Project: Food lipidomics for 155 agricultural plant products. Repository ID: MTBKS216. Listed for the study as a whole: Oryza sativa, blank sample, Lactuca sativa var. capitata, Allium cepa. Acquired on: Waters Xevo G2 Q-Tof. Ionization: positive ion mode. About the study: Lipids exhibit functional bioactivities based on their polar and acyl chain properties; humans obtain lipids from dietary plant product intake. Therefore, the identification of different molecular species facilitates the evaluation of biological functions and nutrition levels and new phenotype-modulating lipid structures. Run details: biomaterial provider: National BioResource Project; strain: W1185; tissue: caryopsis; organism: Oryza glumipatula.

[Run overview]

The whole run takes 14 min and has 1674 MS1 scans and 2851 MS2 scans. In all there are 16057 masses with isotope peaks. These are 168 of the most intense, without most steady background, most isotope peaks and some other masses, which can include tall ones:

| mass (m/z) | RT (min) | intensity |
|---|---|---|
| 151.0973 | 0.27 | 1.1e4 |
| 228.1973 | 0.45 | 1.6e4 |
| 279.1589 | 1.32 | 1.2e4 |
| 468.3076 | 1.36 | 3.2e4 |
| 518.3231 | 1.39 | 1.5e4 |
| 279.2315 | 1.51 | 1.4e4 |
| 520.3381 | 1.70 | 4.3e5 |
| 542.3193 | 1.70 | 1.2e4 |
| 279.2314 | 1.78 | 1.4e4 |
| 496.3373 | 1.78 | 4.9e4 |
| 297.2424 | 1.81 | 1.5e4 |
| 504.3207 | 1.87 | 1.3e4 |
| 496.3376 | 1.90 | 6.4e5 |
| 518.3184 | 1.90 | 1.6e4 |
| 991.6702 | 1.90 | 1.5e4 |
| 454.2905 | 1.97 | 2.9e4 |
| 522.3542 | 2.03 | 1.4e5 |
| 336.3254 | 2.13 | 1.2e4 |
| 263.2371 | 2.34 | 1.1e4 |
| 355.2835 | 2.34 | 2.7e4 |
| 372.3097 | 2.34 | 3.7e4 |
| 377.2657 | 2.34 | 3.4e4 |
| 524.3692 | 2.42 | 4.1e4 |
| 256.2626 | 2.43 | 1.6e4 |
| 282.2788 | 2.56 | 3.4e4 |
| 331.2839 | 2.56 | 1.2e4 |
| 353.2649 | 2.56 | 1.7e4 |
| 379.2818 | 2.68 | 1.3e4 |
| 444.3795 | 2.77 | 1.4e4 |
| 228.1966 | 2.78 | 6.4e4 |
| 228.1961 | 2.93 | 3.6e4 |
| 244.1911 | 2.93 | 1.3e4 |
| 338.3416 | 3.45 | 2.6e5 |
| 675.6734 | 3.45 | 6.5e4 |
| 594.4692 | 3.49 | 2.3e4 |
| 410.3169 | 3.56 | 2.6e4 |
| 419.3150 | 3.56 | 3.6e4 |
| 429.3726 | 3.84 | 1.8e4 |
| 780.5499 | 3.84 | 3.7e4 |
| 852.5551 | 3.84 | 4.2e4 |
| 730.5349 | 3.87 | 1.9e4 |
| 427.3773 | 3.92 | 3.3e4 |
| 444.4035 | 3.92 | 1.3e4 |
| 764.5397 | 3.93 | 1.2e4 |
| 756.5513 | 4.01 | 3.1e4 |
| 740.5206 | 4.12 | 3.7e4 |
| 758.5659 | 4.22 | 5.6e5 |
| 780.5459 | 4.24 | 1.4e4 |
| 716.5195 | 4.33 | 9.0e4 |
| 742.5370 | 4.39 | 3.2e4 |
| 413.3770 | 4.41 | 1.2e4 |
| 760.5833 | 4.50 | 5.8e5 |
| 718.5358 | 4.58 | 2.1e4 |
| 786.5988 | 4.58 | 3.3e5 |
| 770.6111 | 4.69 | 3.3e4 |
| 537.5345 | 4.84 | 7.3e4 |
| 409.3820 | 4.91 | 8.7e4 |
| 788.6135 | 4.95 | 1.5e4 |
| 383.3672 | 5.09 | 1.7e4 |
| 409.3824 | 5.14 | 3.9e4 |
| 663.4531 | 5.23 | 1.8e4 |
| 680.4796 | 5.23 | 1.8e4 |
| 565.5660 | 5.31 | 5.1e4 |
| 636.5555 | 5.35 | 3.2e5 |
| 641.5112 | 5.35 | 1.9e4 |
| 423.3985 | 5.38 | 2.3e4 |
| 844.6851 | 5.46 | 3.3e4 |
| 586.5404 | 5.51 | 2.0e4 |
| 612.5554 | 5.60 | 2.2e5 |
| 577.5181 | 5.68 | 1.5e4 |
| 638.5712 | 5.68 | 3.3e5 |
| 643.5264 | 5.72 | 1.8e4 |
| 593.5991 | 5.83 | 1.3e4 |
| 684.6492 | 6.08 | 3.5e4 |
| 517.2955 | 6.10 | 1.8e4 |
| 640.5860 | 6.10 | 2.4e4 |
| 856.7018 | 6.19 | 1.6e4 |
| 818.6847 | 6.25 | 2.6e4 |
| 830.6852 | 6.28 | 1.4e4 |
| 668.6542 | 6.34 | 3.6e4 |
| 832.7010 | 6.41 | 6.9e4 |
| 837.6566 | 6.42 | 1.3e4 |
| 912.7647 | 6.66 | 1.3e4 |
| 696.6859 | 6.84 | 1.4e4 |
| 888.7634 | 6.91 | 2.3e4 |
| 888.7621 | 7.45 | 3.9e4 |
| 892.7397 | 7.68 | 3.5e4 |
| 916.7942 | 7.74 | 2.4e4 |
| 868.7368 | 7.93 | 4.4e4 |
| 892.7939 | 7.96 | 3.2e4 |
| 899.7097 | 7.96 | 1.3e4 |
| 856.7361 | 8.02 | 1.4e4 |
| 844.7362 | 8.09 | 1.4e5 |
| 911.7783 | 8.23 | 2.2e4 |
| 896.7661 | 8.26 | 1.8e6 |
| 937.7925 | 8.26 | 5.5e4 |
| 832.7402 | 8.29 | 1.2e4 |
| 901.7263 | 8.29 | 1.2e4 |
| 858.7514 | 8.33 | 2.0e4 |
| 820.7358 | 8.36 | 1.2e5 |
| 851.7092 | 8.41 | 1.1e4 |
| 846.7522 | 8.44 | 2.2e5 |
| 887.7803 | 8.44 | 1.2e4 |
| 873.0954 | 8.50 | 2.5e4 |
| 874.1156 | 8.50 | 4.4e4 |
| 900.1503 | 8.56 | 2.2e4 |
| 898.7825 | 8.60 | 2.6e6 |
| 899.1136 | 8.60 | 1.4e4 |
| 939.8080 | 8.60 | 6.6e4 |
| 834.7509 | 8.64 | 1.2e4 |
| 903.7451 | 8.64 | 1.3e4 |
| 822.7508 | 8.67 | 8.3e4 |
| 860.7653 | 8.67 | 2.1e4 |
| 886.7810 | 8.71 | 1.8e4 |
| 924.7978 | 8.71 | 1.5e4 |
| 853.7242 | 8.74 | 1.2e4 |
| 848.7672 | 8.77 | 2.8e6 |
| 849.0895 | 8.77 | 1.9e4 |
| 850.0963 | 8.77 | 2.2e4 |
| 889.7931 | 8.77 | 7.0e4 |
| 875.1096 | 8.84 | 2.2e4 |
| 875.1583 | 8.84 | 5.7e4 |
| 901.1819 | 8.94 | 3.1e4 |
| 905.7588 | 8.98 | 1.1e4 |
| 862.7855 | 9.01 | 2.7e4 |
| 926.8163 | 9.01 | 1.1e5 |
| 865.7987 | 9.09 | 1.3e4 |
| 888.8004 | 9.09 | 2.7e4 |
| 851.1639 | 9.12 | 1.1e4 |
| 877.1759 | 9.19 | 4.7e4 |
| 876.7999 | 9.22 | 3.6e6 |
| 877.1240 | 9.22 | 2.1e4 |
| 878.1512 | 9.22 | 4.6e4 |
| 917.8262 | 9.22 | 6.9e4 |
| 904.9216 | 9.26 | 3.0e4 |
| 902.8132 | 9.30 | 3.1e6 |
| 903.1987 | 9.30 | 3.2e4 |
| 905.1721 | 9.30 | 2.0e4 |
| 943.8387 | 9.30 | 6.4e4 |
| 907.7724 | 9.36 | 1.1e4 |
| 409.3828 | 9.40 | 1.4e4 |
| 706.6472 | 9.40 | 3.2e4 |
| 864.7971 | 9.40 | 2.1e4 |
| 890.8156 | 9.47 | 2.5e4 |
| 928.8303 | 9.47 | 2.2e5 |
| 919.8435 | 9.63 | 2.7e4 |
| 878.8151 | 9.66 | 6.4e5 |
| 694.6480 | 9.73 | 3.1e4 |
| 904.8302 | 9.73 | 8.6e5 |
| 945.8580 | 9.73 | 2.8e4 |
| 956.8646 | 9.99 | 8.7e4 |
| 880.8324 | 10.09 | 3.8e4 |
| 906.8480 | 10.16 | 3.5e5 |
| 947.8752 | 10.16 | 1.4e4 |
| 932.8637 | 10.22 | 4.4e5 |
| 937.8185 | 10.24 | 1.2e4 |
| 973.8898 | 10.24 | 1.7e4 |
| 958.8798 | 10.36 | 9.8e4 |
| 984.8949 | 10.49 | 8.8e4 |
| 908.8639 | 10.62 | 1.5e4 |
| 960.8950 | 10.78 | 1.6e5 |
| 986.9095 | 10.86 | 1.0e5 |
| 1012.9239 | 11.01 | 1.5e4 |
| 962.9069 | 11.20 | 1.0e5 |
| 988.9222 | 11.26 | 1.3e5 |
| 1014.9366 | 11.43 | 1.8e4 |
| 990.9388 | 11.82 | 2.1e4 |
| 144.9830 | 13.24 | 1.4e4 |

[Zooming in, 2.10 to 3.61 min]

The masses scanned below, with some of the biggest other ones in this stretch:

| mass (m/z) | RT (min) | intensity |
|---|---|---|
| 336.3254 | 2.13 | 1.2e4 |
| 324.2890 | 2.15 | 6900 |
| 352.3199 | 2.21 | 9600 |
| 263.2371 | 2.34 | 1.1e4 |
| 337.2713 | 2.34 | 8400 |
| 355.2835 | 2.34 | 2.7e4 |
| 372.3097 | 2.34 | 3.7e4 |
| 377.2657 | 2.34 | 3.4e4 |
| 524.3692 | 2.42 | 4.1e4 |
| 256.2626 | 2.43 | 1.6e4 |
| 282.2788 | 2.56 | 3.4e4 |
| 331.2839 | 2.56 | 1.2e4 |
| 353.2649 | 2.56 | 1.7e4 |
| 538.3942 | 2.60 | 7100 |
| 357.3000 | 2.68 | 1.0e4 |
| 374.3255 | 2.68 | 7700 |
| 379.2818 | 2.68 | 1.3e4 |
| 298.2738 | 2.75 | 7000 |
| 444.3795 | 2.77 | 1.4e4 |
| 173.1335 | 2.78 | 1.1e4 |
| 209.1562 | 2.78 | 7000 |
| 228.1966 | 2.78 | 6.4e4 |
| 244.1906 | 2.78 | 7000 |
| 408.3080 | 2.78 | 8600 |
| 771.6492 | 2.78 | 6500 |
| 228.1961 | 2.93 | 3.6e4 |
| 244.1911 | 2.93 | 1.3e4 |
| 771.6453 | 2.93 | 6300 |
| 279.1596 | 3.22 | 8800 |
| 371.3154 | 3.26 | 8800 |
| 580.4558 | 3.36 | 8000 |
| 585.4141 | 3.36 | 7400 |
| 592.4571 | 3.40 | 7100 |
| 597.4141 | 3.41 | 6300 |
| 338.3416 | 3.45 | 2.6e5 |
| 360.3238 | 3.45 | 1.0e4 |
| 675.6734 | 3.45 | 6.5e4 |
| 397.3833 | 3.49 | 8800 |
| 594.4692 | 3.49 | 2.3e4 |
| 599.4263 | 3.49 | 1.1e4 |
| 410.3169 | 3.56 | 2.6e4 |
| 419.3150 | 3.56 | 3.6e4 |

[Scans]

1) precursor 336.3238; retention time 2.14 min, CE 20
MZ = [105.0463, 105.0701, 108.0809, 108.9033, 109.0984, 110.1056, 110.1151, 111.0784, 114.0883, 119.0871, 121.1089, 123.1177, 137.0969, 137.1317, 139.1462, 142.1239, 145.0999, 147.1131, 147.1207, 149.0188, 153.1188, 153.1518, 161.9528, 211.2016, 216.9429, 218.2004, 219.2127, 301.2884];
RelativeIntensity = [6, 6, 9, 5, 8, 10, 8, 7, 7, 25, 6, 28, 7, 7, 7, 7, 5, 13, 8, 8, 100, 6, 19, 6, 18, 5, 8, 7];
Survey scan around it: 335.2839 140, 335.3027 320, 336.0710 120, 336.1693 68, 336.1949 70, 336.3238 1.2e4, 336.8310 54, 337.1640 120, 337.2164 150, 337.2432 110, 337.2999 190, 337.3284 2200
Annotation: Ion formula probably C22H42NO+. This spectrum alone may not be enough to confirm it. Much of the strong signal is not assigned to this ion.

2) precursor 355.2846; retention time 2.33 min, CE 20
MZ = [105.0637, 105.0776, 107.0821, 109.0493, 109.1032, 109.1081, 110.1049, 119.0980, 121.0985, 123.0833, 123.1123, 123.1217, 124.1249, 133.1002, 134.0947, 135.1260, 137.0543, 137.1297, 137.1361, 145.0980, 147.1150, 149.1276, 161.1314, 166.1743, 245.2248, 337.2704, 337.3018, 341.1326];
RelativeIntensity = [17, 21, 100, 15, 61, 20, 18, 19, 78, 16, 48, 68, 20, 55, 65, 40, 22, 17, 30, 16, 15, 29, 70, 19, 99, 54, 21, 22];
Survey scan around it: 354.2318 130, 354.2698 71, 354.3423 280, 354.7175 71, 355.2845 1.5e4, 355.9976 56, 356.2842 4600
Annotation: Ion formula C21H39O4+; adduct and structure open. Much of the strong signal is not assigned to this ion.

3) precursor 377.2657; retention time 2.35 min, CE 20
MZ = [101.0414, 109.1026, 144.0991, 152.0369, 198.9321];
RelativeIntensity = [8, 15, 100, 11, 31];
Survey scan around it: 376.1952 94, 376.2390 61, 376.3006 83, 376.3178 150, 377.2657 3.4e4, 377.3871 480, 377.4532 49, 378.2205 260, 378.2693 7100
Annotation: Elutes with scan 2, and the two masses fit one molecule, C21H38O4, as [M+H]+ there and [M+Na]+ here. That would make the ion C21H38NaO4+.

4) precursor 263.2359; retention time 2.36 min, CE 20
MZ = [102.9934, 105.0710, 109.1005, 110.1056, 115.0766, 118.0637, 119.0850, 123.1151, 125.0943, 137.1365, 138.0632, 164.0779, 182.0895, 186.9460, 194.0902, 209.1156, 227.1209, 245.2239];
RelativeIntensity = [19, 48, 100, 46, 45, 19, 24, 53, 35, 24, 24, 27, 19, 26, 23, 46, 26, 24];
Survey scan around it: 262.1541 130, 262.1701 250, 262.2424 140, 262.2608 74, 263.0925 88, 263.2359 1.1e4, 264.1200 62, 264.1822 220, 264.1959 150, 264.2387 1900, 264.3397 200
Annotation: Ion formula C18H31O+; adduct and structure open. Possibly formed in the source. Much of the strong signal is not assigned to this ion.

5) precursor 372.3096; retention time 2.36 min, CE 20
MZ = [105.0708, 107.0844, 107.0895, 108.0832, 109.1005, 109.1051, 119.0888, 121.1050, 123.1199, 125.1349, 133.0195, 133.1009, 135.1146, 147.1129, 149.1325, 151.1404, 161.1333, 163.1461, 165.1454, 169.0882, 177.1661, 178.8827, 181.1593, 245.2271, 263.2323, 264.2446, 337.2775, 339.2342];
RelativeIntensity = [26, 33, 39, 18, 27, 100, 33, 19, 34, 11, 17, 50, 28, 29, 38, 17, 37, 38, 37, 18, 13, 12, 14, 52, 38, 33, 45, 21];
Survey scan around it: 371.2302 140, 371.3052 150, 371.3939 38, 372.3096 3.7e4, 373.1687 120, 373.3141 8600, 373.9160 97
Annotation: Ion formula probably C21H42NO4+. Much of the strong signal is not assigned to this ion.

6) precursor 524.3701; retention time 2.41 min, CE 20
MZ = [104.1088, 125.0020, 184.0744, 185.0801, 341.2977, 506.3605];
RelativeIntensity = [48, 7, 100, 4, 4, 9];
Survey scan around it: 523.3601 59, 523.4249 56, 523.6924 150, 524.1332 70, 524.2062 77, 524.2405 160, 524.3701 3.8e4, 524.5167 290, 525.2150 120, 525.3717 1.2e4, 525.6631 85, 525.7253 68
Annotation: Lipid LPC 18:0 (C26H54NO7P, [M+H]+), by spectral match. Class: lysophosphatidylcholine.
Annotated peaks:
- 506.3605 = C26H53NO6P+ (H2O lost)

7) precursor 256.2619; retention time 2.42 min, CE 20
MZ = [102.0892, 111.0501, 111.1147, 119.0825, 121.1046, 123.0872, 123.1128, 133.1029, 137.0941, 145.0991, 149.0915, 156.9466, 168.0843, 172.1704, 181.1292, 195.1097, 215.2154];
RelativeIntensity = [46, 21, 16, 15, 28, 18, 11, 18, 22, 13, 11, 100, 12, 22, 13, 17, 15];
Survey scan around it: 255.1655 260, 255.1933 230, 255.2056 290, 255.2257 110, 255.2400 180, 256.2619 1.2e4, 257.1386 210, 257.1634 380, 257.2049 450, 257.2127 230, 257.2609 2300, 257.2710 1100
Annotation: Ion formula probably C16H34NO+. A better scan would help confirm this. Much of the strong signal is not assigned to this ion.

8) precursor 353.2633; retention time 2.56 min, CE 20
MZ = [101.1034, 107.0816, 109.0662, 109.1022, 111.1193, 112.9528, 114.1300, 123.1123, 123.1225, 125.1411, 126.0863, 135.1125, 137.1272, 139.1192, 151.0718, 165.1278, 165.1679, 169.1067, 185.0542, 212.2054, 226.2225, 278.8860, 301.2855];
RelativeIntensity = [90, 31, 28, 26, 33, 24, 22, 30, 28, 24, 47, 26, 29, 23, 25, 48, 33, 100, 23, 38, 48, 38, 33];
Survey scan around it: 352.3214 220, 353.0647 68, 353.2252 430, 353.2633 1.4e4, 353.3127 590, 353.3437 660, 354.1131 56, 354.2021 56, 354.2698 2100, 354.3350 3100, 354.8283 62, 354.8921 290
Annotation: Ion formula C19H38NaO4+; adduct and structure open. This ion alone may not settle the call. Much of the strong signal is not assigned to this ion.

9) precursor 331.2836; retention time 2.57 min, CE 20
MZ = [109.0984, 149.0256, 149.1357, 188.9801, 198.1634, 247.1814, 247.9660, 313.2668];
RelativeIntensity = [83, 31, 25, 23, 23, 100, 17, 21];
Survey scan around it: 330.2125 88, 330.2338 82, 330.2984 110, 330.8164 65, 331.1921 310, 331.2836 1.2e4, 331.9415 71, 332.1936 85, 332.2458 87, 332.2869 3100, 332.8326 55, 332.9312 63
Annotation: Ion formula probably C19H39O4+. A better scan would help confirm this. Much of the strong signal is not assigned to this ion.

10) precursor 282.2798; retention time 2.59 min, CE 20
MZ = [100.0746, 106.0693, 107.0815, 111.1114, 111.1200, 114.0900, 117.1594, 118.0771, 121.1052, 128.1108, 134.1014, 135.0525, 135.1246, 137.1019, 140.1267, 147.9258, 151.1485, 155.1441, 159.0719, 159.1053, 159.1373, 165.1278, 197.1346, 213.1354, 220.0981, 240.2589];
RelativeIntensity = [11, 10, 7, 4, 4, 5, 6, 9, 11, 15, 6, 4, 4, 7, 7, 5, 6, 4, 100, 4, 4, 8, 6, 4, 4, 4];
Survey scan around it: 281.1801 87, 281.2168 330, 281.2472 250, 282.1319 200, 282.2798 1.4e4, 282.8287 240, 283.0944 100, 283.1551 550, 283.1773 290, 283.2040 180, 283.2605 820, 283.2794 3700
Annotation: Ion formula probably C18H36NO+. A better scan would help confirm this. Much of the strong signal is not assigned to this ion.

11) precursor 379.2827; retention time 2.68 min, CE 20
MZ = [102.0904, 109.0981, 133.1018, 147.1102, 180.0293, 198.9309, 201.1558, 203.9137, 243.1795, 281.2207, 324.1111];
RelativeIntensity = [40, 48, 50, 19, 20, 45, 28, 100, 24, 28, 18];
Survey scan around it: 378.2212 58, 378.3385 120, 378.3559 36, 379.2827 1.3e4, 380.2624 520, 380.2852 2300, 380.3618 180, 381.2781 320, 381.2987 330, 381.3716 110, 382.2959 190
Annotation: Ion formula probably C21H40NaO4+. This ion alone may not settle the call. Much of the strong signal is not assigned to this ion.

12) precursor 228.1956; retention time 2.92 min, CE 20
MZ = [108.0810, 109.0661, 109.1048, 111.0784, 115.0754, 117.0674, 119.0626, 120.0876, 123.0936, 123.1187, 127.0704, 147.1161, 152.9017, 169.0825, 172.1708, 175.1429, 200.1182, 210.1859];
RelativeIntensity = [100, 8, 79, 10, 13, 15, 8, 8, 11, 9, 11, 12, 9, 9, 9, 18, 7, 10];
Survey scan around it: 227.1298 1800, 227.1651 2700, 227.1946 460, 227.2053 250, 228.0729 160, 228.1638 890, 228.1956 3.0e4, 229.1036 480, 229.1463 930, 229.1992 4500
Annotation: Ion formula probably C13H26NO2+. Much of the strong signal is not assigned to this ion.

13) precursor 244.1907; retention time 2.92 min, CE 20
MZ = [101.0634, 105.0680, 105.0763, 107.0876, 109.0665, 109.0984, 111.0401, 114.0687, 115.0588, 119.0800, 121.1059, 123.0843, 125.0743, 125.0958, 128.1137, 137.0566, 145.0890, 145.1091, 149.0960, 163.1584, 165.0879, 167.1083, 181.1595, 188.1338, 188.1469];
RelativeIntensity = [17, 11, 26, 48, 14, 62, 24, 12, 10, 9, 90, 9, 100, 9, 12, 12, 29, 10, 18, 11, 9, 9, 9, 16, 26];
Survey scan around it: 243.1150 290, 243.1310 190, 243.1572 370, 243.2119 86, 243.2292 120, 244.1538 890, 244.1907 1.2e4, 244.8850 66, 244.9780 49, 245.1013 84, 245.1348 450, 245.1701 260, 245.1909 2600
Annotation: Ion formula probably C13H26NO3+. Much of the strong signal is not assigned to this ion.

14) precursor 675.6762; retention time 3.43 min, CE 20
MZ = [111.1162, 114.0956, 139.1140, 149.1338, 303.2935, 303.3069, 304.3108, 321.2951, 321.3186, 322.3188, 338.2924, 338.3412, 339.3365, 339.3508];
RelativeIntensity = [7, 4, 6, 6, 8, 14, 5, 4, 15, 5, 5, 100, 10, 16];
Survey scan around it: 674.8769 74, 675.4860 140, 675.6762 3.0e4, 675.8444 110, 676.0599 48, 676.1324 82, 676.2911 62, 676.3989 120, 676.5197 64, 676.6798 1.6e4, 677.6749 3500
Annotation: Ion formula C44H87N2O2+; adduct and structure open. Class: Fatty Acyls.
Annotated peaks:
- 111.1162 = C8H15+
- 149.1338 = C11H17+
- 303.3069 = C22H39+
- 338.3412 = C22H44NO+
- 339.3365 = C21H43N2O+

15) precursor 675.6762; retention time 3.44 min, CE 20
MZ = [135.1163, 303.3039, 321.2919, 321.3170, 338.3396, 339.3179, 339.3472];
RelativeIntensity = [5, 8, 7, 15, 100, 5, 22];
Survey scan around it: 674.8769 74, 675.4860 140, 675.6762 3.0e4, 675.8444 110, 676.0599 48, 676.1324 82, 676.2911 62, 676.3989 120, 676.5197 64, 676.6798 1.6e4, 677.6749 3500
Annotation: Ion formula C44H87N2O2+; adduct and structure open.
Annotated peaks:
- 135.1163 = C10H15+
- 303.3039 = C22H39+
- 321.2919 = C20H37N2O+
- 321.3170 = C22H41O+
- 338.3396 = C22H44NO+

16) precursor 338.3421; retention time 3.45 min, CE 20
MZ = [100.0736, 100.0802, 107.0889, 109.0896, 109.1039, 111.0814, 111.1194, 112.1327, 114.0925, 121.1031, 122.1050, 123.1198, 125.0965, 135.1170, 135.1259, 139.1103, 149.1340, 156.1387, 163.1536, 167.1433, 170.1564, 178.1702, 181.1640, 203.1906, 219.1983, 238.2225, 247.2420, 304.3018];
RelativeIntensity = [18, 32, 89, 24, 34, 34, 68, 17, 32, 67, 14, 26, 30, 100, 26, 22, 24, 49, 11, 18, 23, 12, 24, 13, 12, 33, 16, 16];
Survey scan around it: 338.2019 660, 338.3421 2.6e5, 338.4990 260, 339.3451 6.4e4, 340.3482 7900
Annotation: Likely the lipid FA 22:1 amide (C22H43NO, [M+H]+). Much of the strong signal is not assigned to this ion.

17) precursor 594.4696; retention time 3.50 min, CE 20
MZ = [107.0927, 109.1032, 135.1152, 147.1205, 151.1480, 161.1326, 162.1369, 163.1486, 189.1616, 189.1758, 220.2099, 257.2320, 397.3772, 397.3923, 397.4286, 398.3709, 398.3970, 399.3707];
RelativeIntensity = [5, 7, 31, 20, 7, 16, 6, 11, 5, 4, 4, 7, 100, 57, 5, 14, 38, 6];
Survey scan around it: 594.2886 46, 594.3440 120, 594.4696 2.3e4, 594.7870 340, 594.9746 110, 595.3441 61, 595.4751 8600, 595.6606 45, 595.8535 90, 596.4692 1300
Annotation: Ion formula C35H64NO6+; adduct and structure open. A better scan would help confirm this.

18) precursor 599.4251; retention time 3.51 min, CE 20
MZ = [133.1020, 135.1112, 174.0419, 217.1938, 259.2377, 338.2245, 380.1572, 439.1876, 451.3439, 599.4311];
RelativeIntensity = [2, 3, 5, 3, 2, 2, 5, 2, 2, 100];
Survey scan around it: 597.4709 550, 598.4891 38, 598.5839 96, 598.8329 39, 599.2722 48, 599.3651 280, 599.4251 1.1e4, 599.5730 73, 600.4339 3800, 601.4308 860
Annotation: Ion formula C35H60NaO6+; adduct and structure open. This ion alone may not settle the call.

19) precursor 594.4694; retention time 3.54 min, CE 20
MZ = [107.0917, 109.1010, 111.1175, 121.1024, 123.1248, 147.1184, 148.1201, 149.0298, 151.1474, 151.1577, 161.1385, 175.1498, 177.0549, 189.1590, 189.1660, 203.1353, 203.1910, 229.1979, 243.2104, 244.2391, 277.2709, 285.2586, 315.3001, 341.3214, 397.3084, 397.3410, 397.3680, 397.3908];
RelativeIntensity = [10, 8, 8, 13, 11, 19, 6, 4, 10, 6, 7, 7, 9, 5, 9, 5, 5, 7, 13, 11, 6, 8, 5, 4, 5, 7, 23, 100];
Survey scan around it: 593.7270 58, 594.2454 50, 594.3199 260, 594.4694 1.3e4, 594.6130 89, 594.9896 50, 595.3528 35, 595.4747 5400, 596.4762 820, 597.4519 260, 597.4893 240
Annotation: Ion formula C35H64NO6+; adduct and structure open. Class: Steroids and steroid derivatives.
Annotated peaks:
- 109.1010 = C8H13+
- 111.1175 = C8H15+
- 121.1024 = C9H13+
- 151.1474 = C11H19+
- 177.0549 = C10H9O3+
- 243.2104 = C18H27+
- 285.2586 = C21H33+
- 341.3214 = C25H41+
- 397.3680 = C25H49O3+

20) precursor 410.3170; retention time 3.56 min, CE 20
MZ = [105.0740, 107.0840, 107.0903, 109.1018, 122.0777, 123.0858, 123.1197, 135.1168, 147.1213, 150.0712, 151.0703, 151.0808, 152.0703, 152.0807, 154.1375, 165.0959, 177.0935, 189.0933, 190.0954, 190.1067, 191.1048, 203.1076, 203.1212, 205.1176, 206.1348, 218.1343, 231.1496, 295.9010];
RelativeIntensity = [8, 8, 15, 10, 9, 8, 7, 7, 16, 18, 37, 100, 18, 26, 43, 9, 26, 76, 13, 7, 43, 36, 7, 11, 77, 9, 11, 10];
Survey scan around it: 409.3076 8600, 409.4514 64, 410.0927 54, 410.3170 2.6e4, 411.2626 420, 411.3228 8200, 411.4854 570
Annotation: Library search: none. No confident formula. By mass alone: 135.1168 C10H15+, 109.1018 C8H13+.

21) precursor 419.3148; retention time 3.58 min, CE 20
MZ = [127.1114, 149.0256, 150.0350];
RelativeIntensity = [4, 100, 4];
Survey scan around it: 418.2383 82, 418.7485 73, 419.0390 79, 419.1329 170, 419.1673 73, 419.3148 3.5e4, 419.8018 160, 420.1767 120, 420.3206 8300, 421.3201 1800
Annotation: Ion formula C26H43O4+; adduct and structure open. A better scan would help confirm this. Much of the strong signal is not assigned to this ion.

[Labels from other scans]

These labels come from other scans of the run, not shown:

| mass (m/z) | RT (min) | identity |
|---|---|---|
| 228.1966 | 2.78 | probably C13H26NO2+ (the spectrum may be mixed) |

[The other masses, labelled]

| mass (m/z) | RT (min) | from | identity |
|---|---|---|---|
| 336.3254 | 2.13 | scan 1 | tentatively C22H42NO+ (the spectrum may be mixed) |
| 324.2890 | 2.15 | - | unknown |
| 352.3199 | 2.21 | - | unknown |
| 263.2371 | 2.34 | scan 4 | probably C18H31O+ (the spectrum may be mixed) |
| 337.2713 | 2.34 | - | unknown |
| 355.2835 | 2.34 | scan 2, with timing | probably [M+H]+ of the molecule that gives 377.2657 (tentatively C21H38O4) |
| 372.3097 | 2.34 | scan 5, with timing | probably [M+NH4]+ of the molecule that gives 377.2657 (tentatively C21H38O4) |
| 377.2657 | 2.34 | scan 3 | tentatively C21H38NaO4+ (the spectrum may be mixed), which with 355.2835 and 372.3097 fits [M+Na]+ of C21H38O4 |
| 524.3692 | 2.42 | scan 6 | putatively LPC 18:0, C26H54NO7P [M+H]+ |
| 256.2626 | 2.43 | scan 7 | tentatively C16H34NO+ (the spectrum may be mixed) |
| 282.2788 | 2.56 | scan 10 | tentatively C18H36NO+ (the spectrum may be mixed) |
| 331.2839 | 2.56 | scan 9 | tentatively C19H39O4+ (the spectrum may be mixed) |
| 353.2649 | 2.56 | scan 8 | probably C19H38NaO4+ (the spectrum may be mixed) |
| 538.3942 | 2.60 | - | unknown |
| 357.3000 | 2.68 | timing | probably [M+H]+ of the molecule that gives 379.2818 (tentatively C21H40O4) |
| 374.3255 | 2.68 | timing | probably [M+NH4]+ of the molecule that gives 379.2818 (tentatively C21H40O4) |
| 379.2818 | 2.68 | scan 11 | tentatively C21H40NaO4+ (the spectrum may be mixed), which with 357.3000 and 374.3255 fits [M+Na]+ of C21H40O4 |
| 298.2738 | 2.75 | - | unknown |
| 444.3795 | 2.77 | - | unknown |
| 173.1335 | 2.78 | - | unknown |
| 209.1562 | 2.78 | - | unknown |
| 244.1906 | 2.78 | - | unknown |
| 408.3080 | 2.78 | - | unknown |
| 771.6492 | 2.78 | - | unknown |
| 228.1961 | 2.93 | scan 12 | tentatively C13H26NO2+ (the spectrum may be mixed) |
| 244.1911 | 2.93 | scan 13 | tentatively C13H26NO3+ (the spectrum may be mixed) |
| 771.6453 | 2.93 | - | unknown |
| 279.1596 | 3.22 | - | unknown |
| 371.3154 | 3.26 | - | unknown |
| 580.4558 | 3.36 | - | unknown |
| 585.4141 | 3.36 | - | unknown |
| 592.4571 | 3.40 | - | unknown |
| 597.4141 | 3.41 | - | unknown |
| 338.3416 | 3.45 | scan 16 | likely FA 22:1 amide, C22H43NO [M+H]+ (the spectrum may be mixed), usually a lab contaminant |
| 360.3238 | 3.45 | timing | probably [M+Na]+ of the molecule that gives 338.3416 (likely FA 22:1 amide), usually a lab contaminant |
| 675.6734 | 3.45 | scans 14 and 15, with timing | probably [2M+H]+ of the molecule that gives 338.3416 (likely FA 22:1 amide), usually a lab contaminant |
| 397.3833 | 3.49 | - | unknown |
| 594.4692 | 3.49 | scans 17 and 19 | probably C35H64NO6+ |
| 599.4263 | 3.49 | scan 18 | probably C35H60NaO6+ |
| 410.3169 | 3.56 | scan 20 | unknown |
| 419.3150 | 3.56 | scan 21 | probably C26H43O4+ (the spectrum may be mixed) |

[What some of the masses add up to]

- At 2.34 min, 3 masses probably come from one molecule, C21H38O4: 377.2657 [M+Na]+, 355.2835 [M+H]+ and 372.3097 [M+NH4]+.
- At 2.68 min, 3 masses probably come from one molecule, C21H40O4: 379.2818 [M+Na]+, 357.3000 [M+H]+ and 374.3255 [M+NH4]+.
- At 3.45 min, 3 masses probably come from one molecule, likely FA 22:1 amide (C22H43NO), usually a lab contaminant: 338.3416 [M+H]+, 360.3238 [M+Na]+ and 675.6734 [2M+H]+.